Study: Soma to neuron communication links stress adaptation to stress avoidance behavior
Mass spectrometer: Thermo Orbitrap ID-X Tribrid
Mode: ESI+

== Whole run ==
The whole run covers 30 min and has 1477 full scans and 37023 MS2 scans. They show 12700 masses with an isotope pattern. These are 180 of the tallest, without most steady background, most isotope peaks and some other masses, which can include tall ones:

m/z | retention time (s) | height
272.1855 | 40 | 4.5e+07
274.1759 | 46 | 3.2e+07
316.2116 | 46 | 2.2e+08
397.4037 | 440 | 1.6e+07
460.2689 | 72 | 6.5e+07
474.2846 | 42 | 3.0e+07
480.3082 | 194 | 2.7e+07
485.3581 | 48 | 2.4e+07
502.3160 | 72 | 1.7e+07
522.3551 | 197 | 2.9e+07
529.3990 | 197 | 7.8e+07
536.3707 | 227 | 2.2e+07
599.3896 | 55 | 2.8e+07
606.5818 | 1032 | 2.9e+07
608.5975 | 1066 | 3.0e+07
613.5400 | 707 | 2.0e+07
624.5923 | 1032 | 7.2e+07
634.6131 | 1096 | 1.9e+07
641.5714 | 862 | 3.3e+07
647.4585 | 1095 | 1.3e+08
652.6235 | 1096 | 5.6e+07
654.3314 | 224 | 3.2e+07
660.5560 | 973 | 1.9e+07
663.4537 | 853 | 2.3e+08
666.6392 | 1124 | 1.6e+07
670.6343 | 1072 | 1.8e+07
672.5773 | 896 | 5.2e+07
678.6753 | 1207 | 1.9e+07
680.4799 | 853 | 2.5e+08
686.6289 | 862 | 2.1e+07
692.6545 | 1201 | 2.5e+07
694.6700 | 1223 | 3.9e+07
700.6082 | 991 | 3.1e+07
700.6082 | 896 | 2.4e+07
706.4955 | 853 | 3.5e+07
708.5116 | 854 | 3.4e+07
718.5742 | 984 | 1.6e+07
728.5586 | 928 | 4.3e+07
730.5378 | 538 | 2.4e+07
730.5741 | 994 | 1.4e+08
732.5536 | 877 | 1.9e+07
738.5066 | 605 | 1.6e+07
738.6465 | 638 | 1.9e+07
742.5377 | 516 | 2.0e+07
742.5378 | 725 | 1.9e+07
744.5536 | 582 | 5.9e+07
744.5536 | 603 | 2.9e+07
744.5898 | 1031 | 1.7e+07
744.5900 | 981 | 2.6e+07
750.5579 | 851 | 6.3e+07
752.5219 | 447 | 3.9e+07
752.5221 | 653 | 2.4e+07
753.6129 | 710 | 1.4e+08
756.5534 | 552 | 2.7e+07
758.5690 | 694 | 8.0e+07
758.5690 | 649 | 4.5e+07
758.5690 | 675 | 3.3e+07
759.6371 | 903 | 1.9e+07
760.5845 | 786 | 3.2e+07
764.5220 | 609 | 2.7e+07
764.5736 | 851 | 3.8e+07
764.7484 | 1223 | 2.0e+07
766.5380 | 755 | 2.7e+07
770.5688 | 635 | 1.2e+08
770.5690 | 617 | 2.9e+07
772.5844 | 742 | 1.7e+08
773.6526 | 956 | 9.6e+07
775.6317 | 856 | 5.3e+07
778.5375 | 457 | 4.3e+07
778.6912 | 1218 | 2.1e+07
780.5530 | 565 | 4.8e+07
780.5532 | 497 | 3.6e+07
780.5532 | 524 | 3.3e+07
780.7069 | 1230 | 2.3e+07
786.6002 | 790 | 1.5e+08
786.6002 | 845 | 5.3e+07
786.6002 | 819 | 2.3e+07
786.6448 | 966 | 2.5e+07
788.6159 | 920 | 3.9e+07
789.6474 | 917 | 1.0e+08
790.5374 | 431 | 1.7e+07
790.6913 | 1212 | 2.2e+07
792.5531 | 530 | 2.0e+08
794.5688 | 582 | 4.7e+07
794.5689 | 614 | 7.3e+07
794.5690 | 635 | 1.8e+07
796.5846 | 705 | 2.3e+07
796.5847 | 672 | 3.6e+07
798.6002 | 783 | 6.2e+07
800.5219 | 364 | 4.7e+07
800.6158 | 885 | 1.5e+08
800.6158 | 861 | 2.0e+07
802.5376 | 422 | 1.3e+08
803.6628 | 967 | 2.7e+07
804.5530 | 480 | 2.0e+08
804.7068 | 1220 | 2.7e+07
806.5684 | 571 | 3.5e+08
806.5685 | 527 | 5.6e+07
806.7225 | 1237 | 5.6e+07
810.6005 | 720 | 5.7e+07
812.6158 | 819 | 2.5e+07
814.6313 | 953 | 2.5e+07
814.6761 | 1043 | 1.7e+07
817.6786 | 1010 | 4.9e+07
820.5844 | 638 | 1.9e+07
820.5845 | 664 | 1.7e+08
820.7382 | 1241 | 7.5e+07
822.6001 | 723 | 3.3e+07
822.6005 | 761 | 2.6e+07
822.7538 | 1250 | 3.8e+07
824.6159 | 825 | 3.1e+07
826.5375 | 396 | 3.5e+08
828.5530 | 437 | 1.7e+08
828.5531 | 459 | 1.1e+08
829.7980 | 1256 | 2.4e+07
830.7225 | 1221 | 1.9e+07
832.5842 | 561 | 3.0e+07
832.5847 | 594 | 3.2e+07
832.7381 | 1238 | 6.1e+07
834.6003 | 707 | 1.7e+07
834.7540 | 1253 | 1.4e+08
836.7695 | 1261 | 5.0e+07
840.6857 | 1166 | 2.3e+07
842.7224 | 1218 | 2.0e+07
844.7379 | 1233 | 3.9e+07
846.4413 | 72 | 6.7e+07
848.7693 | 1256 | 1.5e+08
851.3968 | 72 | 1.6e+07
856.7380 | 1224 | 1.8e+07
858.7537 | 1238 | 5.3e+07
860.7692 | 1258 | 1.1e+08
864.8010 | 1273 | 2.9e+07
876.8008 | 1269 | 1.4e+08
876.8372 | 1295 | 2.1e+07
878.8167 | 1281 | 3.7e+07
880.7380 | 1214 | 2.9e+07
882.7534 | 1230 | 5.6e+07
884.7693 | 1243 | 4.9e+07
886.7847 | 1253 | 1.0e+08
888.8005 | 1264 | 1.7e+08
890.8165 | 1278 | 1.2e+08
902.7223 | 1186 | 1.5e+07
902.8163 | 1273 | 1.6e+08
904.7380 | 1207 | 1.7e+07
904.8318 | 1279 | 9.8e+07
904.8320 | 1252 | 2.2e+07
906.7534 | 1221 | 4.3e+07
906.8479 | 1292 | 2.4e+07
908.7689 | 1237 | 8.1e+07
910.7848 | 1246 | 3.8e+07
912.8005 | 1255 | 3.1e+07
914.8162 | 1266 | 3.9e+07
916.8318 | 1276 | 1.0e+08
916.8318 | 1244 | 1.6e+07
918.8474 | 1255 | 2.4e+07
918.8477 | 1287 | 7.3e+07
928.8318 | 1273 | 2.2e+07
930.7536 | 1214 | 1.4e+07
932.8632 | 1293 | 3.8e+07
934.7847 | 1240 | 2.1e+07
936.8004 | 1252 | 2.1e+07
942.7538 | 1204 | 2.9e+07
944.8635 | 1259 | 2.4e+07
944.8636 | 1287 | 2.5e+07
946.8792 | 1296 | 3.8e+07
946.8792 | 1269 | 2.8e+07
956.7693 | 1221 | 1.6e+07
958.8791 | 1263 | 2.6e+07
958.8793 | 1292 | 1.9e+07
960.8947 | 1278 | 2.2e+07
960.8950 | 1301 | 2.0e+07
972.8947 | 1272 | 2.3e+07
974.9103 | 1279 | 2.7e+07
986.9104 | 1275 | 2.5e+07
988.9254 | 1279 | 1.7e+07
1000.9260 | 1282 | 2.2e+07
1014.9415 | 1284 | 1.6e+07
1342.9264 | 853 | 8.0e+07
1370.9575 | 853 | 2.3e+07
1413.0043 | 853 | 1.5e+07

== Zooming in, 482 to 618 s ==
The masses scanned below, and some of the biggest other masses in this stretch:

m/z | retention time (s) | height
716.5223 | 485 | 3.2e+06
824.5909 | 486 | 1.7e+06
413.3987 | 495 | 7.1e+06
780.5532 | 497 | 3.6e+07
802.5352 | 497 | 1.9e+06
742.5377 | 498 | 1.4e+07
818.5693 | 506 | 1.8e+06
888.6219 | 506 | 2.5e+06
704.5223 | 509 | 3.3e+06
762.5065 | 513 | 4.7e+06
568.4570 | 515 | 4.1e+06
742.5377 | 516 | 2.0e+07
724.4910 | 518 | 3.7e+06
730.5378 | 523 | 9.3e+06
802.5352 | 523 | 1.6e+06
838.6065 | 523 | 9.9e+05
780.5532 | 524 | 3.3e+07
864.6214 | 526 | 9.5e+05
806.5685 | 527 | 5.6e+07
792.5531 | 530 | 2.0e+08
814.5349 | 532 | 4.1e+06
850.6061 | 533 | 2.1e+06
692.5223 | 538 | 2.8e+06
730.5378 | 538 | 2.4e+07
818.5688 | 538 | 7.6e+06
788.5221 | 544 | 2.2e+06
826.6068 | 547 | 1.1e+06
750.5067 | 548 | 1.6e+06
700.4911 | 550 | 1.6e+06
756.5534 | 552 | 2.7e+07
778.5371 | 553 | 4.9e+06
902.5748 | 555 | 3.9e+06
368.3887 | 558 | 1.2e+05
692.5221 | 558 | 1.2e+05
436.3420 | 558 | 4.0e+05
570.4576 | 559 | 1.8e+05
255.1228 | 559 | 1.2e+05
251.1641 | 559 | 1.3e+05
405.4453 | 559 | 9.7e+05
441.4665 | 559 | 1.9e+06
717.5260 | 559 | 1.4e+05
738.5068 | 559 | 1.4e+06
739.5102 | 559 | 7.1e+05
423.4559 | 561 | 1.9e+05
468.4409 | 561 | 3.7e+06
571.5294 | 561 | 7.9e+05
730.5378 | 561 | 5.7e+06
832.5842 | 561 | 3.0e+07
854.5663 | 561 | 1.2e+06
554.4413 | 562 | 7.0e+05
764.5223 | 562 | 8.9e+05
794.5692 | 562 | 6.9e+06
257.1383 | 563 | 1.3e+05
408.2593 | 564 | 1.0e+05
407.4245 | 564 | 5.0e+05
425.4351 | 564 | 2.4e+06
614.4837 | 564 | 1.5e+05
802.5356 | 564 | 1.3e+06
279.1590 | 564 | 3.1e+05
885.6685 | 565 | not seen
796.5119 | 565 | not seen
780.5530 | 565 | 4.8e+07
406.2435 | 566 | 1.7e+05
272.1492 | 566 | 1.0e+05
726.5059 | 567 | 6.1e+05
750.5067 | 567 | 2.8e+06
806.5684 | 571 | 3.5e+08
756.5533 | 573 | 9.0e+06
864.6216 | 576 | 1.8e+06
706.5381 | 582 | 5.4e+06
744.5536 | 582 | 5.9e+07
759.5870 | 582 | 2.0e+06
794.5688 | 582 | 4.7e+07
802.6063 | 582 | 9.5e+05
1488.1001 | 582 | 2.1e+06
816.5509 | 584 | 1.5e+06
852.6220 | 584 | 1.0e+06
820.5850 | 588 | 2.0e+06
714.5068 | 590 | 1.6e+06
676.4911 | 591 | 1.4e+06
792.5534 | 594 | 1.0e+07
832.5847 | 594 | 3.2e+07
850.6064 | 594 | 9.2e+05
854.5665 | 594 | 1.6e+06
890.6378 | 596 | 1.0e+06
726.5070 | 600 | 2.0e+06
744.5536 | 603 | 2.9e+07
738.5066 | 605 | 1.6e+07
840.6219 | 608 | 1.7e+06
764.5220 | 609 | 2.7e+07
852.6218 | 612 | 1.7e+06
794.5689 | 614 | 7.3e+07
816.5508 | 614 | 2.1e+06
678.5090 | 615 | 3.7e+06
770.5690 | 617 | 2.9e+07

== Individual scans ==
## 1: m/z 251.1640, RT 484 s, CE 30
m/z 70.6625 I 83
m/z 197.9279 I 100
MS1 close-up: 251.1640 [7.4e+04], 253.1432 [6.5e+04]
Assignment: Best ion formula, uncertain: C15H23O3+. A better scan would help confirm this. Some main peaks are unassigned, so the spectrum may be mixed.

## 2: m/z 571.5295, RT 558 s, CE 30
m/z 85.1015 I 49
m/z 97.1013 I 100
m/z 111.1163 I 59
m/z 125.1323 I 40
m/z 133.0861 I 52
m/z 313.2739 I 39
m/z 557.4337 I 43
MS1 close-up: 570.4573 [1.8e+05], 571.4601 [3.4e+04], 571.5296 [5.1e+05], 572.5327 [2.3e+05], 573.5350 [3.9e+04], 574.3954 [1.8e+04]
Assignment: C35H71O5+ fits the precursor's mass; [M+H]+ of C35H70O5. Structure not assigned.
Assigned peaks: m/z 85.1015 C6H13+; m/z 97.1013 C7H13+; m/z 111.1163 C8H15+; m/z 125.1323 C9H17+; m/z 313.2739 C19H37O3+

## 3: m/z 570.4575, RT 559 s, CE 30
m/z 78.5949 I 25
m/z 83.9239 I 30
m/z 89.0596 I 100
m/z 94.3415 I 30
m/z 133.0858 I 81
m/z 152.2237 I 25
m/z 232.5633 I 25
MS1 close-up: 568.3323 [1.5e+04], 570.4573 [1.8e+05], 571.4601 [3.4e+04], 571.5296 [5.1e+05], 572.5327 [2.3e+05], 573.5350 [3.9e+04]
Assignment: C29H64NO9+; most likely C29H60O9 as [M+NH4]+. No structure assigned.
Assigned peaks: m/z 89.0596 C4H9O2+; m/z 133.0858 C6H13O3+

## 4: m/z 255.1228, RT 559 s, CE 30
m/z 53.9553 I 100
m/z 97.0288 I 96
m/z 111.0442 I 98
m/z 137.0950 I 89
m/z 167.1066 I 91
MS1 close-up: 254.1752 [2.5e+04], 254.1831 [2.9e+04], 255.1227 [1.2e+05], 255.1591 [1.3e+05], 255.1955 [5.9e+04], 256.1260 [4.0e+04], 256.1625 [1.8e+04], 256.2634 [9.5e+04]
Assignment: Best ion formula, uncertain: C13H19O5+. Another ion of the same compound would help confirm this. The spectrum may be mixed.
Assigned peaks: m/z 97.0288 C5H5O2+; m/z 111.0442 C6H7O2+; m/z 137.0950 C9H13O+; m/z 167.1066 C10H15O2+

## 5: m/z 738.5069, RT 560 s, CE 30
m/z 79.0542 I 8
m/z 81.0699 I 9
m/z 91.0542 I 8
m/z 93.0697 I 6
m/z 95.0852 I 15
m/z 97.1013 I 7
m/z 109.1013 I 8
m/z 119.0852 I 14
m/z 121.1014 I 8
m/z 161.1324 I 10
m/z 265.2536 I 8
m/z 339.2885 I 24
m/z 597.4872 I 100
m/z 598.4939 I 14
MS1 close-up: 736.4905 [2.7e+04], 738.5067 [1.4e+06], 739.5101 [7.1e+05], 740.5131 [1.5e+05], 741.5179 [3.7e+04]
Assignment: phosphatidylethanolamine; PE 36:5; C41H72NO8P; [M+H]+.
Assigned peaks: m/z 79.0542 C6H7+; m/z 81.0699 C6H9+; m/z 91.0542 C7H7+; m/z 93.0697 C7H9+; m/z 95.0852 C7H11+; m/z 97.1013 C7H13+; m/z 109.1013 C8H13+; m/z 119.0852 C9H11+; m/z 121.1014 C9H13+; m/z 161.1324 C12H17+; m/z 339.2885 C21H39O3+; m/z 597.4872 C39H65O4+; m/z 598.4939 C35H69NO4P+

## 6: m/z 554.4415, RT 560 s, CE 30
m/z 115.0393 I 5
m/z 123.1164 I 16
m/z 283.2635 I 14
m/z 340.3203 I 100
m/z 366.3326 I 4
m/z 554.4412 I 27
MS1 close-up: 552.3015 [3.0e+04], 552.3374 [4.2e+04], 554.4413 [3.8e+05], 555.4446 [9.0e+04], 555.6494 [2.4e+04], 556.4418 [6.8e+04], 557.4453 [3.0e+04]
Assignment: The ion is C32H60NO6+. Likely class: Fatty Acyls.
Assigned peaks: m/z 115.0393 C5H7O3+; m/z 123.1164 C9H15+; m/z 283.2635 C18H35O2+; m/z 340.3203 C21H42NO2+; m/z 554.4412 C32H60NO6+ (precursor)

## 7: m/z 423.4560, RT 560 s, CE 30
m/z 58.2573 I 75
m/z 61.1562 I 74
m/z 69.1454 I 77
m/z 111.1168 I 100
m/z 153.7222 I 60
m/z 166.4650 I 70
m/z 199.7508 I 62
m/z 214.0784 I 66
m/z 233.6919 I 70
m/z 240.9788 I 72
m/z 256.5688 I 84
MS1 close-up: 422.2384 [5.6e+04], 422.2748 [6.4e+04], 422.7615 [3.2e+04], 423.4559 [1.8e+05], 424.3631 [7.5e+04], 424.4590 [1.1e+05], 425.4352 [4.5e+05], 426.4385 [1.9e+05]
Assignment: Best ion formula, uncertain: C29H59O+. Another ion of the same compound would help confirm this. Some main peaks are unassigned, so the spectrum may be mixed.

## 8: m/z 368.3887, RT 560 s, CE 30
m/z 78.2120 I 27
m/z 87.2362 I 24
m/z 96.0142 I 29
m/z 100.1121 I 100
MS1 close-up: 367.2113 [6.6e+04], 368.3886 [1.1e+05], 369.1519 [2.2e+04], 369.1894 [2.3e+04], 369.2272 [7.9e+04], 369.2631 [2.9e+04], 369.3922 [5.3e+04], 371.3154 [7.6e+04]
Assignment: Best ion formula, uncertain: C24H50NO+. A better scan would help confirm this.
Assigned peaks: m/z 100.1121 C6H14N+

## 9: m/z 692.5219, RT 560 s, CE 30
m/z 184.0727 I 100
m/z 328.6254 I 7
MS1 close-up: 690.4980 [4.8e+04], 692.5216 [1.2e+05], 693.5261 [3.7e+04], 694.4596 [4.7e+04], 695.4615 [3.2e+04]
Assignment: Probably PC 29:0, C37H74NO8P, as [M+H]+. A better scan would help confirm this.
Assigned peaks: m/z 184.0727 C5H15NO4P+

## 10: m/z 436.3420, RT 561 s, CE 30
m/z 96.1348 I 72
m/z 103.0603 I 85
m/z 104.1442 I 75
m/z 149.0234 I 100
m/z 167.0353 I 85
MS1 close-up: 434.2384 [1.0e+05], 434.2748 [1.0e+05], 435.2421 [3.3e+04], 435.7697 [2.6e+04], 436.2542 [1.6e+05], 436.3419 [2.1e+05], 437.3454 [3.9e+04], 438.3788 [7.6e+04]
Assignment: Best ion formula, uncertain: C26H46NO4+. Some main peaks are unassigned, so the spectrum may be mixed.

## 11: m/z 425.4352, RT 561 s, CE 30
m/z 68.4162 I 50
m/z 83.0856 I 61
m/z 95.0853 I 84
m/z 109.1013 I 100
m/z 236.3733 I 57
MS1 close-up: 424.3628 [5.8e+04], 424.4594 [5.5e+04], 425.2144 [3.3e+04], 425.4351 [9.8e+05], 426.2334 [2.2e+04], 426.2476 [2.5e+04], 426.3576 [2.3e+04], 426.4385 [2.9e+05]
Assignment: The ion is C28H57O2+.
Candidates for C28H56O2 [M+H]+, with the chance of each: octacosanoate, CCCCCCCCCCCCCCCCCCCCCCCCCCCC(=O)O, p=25%; octacos-10-ene-1,12-diol, CCCCCCCCCCCCCCCCC(O)C=CCCCCCCCCCO, p=8%; 16-hydroxy-26-methylheptacosan-2-one, CC(=O)CCCCCCCCCCCCCC(O)CCCCCCCCCC(C)C, p=5%; 28-Hydroxy-7-octacosanone, CCCCCCC(=O)CCCCCCCCCCCCCCCCCCCCCO, p=3%; not listed, p=59%
Assigned peaks: m/z 83.0856 C6H11+; m/z 95.0853 C7H11+; m/z 109.1013 C8H13+

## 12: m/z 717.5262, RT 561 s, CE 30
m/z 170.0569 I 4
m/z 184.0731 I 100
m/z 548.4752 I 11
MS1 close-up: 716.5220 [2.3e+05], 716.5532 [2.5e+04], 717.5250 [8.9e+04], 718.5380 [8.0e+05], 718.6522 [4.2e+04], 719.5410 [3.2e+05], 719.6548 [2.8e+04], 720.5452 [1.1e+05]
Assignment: The ion is C39H75NO8P+. The selected precursor is its M+1 isotope peak.

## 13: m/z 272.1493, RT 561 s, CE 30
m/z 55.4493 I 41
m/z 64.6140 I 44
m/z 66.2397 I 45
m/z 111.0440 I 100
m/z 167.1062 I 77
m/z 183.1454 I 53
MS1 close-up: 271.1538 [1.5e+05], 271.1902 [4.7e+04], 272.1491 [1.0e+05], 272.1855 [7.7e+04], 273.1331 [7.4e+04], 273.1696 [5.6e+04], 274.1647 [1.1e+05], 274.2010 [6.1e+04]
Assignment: Best ion formula, uncertain: C13H22NO5+. A better scan would help confirm this.

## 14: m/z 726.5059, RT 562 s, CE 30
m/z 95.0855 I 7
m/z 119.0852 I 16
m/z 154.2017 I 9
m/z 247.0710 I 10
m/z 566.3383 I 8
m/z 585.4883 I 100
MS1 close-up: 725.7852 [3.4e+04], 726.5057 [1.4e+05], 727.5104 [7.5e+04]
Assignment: Fragments are those of a phosphatidylethanolamine. Mass fits PE 35:4, C40H72NO8P, as [M+H]+.
Assigned peaks: m/z 95.0855 C7H11+; m/z 119.0852 C9H11+; m/z 585.4883 C38H65O4+

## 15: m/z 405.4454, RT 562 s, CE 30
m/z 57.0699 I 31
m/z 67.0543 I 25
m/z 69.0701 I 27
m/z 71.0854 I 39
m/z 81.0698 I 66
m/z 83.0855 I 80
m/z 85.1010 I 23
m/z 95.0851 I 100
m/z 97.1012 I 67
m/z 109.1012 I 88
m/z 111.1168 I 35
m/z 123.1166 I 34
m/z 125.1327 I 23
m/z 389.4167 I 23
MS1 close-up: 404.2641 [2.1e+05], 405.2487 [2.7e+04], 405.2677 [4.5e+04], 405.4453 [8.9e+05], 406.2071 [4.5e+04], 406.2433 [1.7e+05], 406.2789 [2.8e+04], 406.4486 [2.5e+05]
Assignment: Best ion formula, uncertain: C29H57+.
Assigned peaks: m/z 57.0699 C4H9+; m/z 67.0543 C5H7+; m/z 69.0701 C5H9+; m/z 71.0854 C5H11+; m/z 81.0698 C6H9+; m/z 83.0855 C6H11+; m/z 85.1010 C6H13+; m/z 95.0851 C7H11+; m/z 97.1012 C7H13+; m/z 109.1012 C8H13+; m/z 111.1168 C8H15+; m/z 123.1166 C9H15+; m/z 125.1327 C9H17+

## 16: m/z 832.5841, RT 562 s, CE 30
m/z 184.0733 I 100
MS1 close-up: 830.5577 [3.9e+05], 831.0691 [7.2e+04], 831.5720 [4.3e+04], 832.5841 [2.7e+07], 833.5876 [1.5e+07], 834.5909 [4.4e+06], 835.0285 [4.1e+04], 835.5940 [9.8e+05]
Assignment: C48H83NO8P+; most likely C48H82NO8P as [M+H]+. No structure assigned. Likely class: Glycerophospholipids.
Assigned peaks: m/z 184.0733 C5H15NO4P+

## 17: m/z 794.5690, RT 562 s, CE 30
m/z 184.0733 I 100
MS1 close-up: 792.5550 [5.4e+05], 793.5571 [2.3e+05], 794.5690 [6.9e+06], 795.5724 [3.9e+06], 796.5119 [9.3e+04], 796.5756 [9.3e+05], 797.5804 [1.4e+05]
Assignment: C45H81NO8P+; most likely C45H80NO8P as [M+H]+. No structure assigned. Likely class: Glycerophospholipids.
Assigned peaks: m/z 184.0733 C5H15NO4P+

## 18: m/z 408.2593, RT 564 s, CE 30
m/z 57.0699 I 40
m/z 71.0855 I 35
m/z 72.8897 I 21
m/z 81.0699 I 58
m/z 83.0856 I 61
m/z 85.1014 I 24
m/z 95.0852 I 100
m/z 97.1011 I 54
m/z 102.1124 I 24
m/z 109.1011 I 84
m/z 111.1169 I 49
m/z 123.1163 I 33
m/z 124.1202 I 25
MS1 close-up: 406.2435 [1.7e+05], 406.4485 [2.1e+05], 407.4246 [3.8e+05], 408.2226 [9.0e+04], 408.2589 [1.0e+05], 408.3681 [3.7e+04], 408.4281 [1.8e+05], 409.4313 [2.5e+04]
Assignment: Ranked ion formulas (unconfirmed): C19H38NO8+, score 0.88. Top candidate: [M+NH4]+ of C19H34O8. If C19H38NO8+: fragments: 123.1163 C9H15+, 111.1169 C8H15+, 109.1011 C8H13+, 97.1011 C7H13+, 95.0852 C7H11+, 85.1014 C6H13+, 83.0856 C6H11+, 81.0699 C6H9+, 71.0855 C5H11+, 57.0699 C4H9+. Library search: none. The spectrum may be mixed.

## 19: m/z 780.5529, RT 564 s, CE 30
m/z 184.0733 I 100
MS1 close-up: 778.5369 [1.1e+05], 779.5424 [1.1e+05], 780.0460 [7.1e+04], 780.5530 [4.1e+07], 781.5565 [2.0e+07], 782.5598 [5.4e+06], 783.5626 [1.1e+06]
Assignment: C44H79NO8P+; most likely C44H78NO8P as [M+H]+. No structure assigned. Likely class: Glycerophospholipids.
Assigned peaks: m/z 184.0733 C5H15NO4P+

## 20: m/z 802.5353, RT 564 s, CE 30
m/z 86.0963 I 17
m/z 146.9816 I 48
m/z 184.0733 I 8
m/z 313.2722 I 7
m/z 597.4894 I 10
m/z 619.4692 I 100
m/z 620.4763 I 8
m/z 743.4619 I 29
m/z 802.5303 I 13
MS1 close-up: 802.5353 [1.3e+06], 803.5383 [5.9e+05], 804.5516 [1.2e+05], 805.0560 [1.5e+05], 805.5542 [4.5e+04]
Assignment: Appears at about the same time as scan 19, and together they fit one molecule, C44H78NO8P, as [M+H]+ there and [M+Na]+ here. So this ion is probably C44H78NNaO8P+.
Assigned peaks: m/z 86.0963 C5H12N+; m/z 146.9816 C2H5NaO4P+; m/z 313.2722 C19H37O3+; m/z 597.4894 C42H63NO+•; m/z 620.4763 C35H68NNaO4P+; m/z 743.4619 C41H69NaO8P+; m/z 802.5303 C44H78NNaO8P+ (precursor)

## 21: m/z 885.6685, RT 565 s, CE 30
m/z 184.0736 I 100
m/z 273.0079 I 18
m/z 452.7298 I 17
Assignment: Best ion formula, uncertain: C49H94N2O9P+. Another ion of the same compound would help confirm this.
Assigned peaks: m/z 184.0736 C5H15NO4P+

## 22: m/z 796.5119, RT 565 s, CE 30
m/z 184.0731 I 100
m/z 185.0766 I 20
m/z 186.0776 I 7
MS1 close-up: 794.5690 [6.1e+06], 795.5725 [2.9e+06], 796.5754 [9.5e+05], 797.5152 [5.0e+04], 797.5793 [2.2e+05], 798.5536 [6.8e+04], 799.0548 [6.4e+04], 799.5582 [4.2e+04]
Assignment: The ion is C43H75NO10P+. Likely class: Glycerophospholipids.
Candidates for C43H75NO10P [M]+, with the chance of each: CCCc1cc(C)c(CCCCCCCCC(=O)OCC(COP(=O)(O)OCC[N+](C)(C)C)OC(=O)CCCCCCCCc2oc(CCC)c(C)c2C)o1 (in silico), p=6%; CCCc1cc(C)c(CCCCCCCCC(=O)OC(COC(=O)CCCCCCCCc2oc(CCC)c(C)c2C)COP(=O)(O)OCC[N+](C)(C)C)o1 (in silico), p=5%; not listed, p=89%
Assigned peaks: m/z 184.0731 C5H15NO4P+

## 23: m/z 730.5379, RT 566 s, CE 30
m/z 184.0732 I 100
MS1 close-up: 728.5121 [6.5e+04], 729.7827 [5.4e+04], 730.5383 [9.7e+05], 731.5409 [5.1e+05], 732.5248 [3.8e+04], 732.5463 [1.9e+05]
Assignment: The ion is C40H77NO8P+. Likely class: Glycerophospholipids.
Assigned peaks: m/z 184.0732 C5H15NO4P+

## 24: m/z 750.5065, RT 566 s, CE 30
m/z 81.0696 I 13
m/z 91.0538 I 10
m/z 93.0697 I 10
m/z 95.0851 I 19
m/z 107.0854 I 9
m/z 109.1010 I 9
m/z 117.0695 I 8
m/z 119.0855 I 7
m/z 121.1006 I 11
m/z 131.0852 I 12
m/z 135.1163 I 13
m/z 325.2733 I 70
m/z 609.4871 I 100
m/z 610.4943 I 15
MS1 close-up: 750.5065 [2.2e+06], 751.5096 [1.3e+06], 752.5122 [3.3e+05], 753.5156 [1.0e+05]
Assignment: PE 37:6, C42H72NO8P, [M+H]+; phosphatidylethanolamine by its class-specific fragments.
Assigned peaks: m/z 81.0696 C6H9+; m/z 91.0538 C7H7+; m/z 93.0697 C7H9+; m/z 95.0851 C7H11+; m/z 107.0854 C8H11+; m/z 109.1010 C8H13+; m/z 117.0695 C9H9+; m/z 119.0855 C9H11+; m/z 121.1006 C9H13+; m/z 131.0852 C10H11+; m/z 135.1163 C10H15+; m/z 325.2733 C20H37O3+; m/z 609.4871 C40H65O4+; m/z 610.4943 C36H69NO4P+

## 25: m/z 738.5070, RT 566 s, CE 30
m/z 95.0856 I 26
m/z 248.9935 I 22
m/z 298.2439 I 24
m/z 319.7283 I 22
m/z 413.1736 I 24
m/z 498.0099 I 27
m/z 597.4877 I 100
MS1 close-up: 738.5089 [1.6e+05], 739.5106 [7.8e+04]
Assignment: Level 3: PE 36:5 | C41H72NO8P | [M+H]+.
Assigned peaks: m/z 95.0856 C7H11+; m/z 248.9935 C11H6O5P+; m/z 597.4877 C39H65O4+

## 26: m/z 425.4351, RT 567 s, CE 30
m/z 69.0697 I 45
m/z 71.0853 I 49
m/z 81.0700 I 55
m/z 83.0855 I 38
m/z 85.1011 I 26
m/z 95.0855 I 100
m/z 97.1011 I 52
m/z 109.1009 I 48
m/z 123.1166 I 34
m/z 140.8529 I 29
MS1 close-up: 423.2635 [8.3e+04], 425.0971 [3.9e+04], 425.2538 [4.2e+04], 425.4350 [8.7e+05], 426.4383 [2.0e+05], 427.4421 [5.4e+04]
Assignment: C28H57O2+; most likely C28H56O2 as [M+H]+. No structure assigned. Likely class: Fatty Acyls.
Candidates for C28H56O2 [M+H]+, with the chance of each: octacos-11-ene-1,28-diol, OCCCCCCCCCCC=CCCCCCCCCCCCCCCCCO, p=5%; 16-hydroxy-26-methylheptacosan-2-one, CC(=O)CCCCCCCCCCCCCC(O)CCCCCCCCCC(C)C, p=4%; octacos-10-ene-1,12-diol, CCCCCCCCCCCCCCCCC(O)C=CCCCCCCCCCO, p=4%; 5-hydroxyoctacosan-9-one, CCCCCCCCCCCCCCCCCCCC(=O)CCCC(O)CCCC, p=3%; not listed, p=84%
Assigned peaks: m/z 69.0697 C5H9+; m/z 71.0853 C5H11+; m/z 81.0700 C6H9+; m/z 83.0855 C6H11+; m/z 85.1011 C6H13+; m/z 95.0855 C7H11+; m/z 97.1011 C7H13+; m/z 109.1009 C8H13+; m/z 123.1166 C9H15+

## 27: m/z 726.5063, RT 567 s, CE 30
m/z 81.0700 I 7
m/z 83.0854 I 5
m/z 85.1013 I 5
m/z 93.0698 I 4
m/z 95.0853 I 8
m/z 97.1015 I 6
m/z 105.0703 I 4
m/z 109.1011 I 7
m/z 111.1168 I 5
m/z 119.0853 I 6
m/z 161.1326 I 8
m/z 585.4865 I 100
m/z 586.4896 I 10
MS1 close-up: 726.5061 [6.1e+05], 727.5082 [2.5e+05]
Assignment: phosphatidylethanolamine; PE 35:4; C40H72NO8P; [M+H]+.
Assigned peaks: m/z 81.0700 C6H9+; m/z 83.0854 C6H11+; m/z 85.1013 C6H13+; m/z 93.0698 C7H9+; m/z 95.0853 C7H11+; m/z 97.1015 C7H13+; m/z 105.0703 C8H9+; m/z 109.1011 C8H13+; m/z 111.1168 C8H15+; m/z 119.0853 C9H11+; m/z 161.1326 C12H17+; m/z 585.4865 C38H65O4+

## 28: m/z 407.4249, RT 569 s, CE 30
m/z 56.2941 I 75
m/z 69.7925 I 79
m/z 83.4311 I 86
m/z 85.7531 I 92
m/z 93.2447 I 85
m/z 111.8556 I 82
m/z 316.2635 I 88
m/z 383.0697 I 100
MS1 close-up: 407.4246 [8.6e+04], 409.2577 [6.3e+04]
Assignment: The ion is C28H55O+. A better scan would help confirm this. Some main peaks are unassigned, so the spectrum may be mixed.

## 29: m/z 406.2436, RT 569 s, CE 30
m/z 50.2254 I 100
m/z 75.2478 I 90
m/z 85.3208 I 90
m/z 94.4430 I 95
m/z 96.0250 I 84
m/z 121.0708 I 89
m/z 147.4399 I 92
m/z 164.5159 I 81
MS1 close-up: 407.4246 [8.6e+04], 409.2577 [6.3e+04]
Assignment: Best ion formula, uncertain: C19H36NO8+. A better scan would help confirm this. Some main peaks are unassigned, so the spectrum may be mixed.

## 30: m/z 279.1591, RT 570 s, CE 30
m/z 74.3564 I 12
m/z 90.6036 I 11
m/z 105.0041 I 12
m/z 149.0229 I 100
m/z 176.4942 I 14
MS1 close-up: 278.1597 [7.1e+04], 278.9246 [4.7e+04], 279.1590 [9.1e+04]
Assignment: C16H23O4+; most likely C16H22O4 as [M+H]+. No structure assigned. Likely class: Benzene and substituted derivatives. A better scan would help confirm this.
Assigned peaks: m/z 149.0229 C8H5O3+

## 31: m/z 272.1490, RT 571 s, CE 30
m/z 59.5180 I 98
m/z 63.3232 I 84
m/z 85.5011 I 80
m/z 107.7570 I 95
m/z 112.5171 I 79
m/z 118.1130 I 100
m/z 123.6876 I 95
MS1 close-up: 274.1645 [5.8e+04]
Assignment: The ion is C13H22NO5+. A better scan would help confirm this. Some main peaks are unassigned, so the spectrum may be mixed.

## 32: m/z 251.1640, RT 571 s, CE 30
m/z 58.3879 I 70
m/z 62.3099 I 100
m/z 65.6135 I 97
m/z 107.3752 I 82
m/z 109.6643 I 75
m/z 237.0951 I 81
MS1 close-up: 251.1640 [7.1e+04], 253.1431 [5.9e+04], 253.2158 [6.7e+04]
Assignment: Best ion formula, uncertain: C15H23O3+. A better scan would help confirm this. Some main peaks are unassigned, so the spectrum may be mixed.

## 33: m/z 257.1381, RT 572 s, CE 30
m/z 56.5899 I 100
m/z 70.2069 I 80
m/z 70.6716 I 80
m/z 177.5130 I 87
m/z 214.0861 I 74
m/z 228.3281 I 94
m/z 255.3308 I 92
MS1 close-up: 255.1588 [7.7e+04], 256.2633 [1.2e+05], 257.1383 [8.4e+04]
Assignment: Best ion formula, uncertain: C13H21O5+. Another ion of the same compound would help confirm this. Some main peaks are unassigned, so the spectrum may be mixed.

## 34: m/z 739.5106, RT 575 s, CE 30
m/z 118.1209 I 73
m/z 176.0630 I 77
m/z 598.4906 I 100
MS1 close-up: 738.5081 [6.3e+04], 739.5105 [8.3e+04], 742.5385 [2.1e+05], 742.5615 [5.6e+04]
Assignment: Best ion formula, uncertain: C41H73NO8P+. The selected precursor is its M+1 isotope peak.

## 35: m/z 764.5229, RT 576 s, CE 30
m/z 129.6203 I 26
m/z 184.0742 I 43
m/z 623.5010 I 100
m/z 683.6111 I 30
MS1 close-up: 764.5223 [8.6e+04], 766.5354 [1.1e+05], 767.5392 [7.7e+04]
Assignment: Best ion formula, uncertain: C43H75NO8P+. Likely class: Glycerophospholipids.
Assigned peaks: m/z 623.5010 C41H67O4+

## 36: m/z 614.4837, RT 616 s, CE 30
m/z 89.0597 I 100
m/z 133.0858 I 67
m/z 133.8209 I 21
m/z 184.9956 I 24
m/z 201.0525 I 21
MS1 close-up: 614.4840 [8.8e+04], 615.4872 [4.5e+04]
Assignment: C31H68NO10+; most likely C31H64O10 as [M+NH4]+. No structure assigned.
Candidates for C31H64O10 [M+NH4]+, with the chance of each: CCCCCCCCCCCCCOCCOCCOCCOCCOCCOCCOCCOCCOCCO, p=26%; not listed, p=74%
Assigned peaks: m/z 89.0597 C4H9O2+; m/z 133.0858 C6H13O3+

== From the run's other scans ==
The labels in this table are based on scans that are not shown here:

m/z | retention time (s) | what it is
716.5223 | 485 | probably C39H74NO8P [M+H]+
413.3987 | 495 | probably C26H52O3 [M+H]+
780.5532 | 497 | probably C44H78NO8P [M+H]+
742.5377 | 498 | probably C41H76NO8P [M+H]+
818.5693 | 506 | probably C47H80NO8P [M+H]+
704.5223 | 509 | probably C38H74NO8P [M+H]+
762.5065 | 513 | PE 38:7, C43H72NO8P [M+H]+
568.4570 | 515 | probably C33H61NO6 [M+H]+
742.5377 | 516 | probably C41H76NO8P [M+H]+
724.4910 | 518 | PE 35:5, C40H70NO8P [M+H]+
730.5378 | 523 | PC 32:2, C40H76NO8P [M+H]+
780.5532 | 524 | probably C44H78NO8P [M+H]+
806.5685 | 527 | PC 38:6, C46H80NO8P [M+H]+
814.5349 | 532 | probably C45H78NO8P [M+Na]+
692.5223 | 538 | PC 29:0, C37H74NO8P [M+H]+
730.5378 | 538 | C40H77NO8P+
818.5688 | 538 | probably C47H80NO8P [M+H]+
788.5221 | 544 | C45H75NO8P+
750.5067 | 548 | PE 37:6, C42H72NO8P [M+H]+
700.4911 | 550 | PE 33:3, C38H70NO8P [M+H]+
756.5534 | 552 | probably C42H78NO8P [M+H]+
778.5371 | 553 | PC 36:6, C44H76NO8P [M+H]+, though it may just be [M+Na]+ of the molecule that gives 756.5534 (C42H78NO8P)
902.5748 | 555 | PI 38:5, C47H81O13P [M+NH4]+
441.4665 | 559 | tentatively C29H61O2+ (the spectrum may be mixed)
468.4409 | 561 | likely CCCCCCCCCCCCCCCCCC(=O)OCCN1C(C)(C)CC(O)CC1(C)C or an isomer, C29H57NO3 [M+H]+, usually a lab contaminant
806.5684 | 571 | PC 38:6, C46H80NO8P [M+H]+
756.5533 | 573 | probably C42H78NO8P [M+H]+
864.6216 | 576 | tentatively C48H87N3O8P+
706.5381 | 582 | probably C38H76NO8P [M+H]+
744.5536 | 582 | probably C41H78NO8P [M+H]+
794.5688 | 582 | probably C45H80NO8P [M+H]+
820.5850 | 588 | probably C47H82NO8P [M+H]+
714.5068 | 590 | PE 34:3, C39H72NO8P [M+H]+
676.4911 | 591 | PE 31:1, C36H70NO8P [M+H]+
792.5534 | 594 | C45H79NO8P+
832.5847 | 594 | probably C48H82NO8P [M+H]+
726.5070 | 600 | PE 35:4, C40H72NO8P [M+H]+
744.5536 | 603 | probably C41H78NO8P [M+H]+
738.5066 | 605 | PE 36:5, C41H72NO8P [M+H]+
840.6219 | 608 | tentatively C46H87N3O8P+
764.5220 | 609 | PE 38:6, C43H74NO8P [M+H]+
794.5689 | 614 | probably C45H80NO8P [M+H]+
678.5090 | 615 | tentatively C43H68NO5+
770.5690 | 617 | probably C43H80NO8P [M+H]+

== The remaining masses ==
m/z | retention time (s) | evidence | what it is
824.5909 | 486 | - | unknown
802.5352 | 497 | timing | probably [M+Na]+ of the molecule that gives 780.5532 (C44H78NO8P)
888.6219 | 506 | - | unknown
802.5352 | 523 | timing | probably [M+Na]+ of the molecule that gives 780.5532 (C44H78NO8P)
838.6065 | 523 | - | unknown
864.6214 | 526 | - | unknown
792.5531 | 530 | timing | probably [M+H]+ of the molecule that gives 814.5349 (C45H78NO8P)
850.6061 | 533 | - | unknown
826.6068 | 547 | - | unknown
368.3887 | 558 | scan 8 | tentatively C24H50NO+
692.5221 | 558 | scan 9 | likely PC 29:0, C37H74NO8P [M+H]+
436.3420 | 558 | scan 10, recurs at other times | tentatively C26H46NO4+ (the spectrum may be mixed) (perhaps background, or a peak's tail)
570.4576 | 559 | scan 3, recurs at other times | probably C29H60O9 [M+NH4]+ (perhaps background, or a peak's tail)
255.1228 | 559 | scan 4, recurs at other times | tentatively C13H19O5+ (the spectrum may be mixed) (perhaps background, or a peak's tail)
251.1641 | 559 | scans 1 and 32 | tentatively C15H23O3+ (the spectrum may be mixed)
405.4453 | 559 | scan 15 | tentatively C29H57+
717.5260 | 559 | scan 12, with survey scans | probably an isotope peak of 716.5225
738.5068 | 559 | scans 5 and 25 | PE 36:5, C41H72NO8P [M+H]+
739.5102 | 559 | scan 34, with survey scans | probably an isotope peak of 738.5068
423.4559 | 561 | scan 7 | tentatively C29H59O+ (the spectrum may be mixed)
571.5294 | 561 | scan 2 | probably C35H70O5 [M+H]+
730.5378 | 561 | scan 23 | C40H77NO8P+
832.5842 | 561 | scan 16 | probably C48H82NO8P [M+H]+
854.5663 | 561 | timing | probably [M+Na]+ of the molecule that gives 832.5842 (C48H82NO8P)
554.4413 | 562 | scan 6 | C32H60NO6+
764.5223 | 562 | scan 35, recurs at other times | tentatively C43H75NO8P+ (perhaps background, or a peak's tail)
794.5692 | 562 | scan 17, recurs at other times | probably C45H80NO8P [M+H]+ (perhaps background, or a peak's tail)
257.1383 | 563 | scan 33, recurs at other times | tentatively C13H21O5+ (the spectrum may be mixed) (perhaps background, or a peak's tail)
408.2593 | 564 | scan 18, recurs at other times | unknown (perhaps background, or a peak's tail)
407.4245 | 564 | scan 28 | probably C28H55O+ (the spectrum may be mixed)
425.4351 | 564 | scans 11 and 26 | probably C28H56O2 [M+H]+
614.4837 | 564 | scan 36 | probably C31H64O10 [M+NH4]+
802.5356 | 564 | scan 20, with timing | probably [M+Na]+ of the molecule that gives 780.5530 (C44H78NO8P)
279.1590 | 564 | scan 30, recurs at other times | probably C16H22O4 [M+H]+ (perhaps background, or a peak's tail)
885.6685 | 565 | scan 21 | tentatively C49H94N2O9P+ (not in the survey scan, so doubtful)
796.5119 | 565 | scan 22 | C43H75NO10P+ (not in the survey scan, so doubtful)
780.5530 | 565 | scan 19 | probably C44H78NO8P [M+H]+
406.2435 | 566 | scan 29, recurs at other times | tentatively C19H36NO8+ (the spectrum may be mixed) (perhaps background, or a peak's tail)
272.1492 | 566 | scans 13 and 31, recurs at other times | tentatively C13H22NO5+ (perhaps background, or a peak's tail)
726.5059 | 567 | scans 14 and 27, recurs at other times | PE 35:4, C40H72NO8P [M+H]+ (perhaps background, or a peak's tail)
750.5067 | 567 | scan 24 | PE 37:6, C42H72NO8P [M+H]+
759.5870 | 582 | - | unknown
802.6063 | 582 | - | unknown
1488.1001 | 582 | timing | probably [2M+H]+ of the molecule that gives 744.5536 (C41H78NO8P)
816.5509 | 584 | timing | probably [M+Na]+ of the molecule that gives 794.5688 (C45H80NO8P)
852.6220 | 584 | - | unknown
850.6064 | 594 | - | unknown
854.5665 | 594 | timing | probably [M+Na]+ of the molecule that gives 832.5847 (C48H82NO8P)
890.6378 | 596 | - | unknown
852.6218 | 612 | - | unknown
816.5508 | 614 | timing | probably [M+Na]+ of the molecule that gives 794.5689 (C45H80NO8P)

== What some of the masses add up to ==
- At 497 s, 2 masses probably come from one molecule, C44H78NO8P: 780.5532 [M+H]+ and 802.5352 [M+Na]+.
- At 524 s, 2 masses probably come from one molecule, C44H78NO8P: 780.5532 [M+H]+ and 802.5352 [M+Na]+.
- At 532 s, 2 masses probably come from one molecule, C45H78NO8P: 814.5349 [M+Na]+ and 792.5531 [M+H]+.
- At 561 s, 2 masses probably come from one molecule, C48H82NO8P: 832.5842 [M+H]+ and 854.5663 [M+Na]+.
- At 565 s, 2 masses probably come from one molecule, C44H78NO8P: 780.5530 [M+H]+ and 802.5356 [M+Na]+.
- At 582 s, 2 masses probably come from one molecule, C41H78NO8P: 744.5536 [M+H]+ and 1488.1001 [2M+H]+.
- At 582 s, 2 masses probably come from one molecule, C45H80NO8P: 794.5688 [M+H]+ and 816.5509 [M+Na]+.
- At 594 s, 2 masses probably come from one molecule, C48H82NO8P: 832.5847 [M+H]+ and 854.5665 [M+Na]+.
- At 614 s, 2 masses probably come from one molecule, C45H80NO8P: 794.5689 [M+H]+ and 816.5508 [M+Na]+.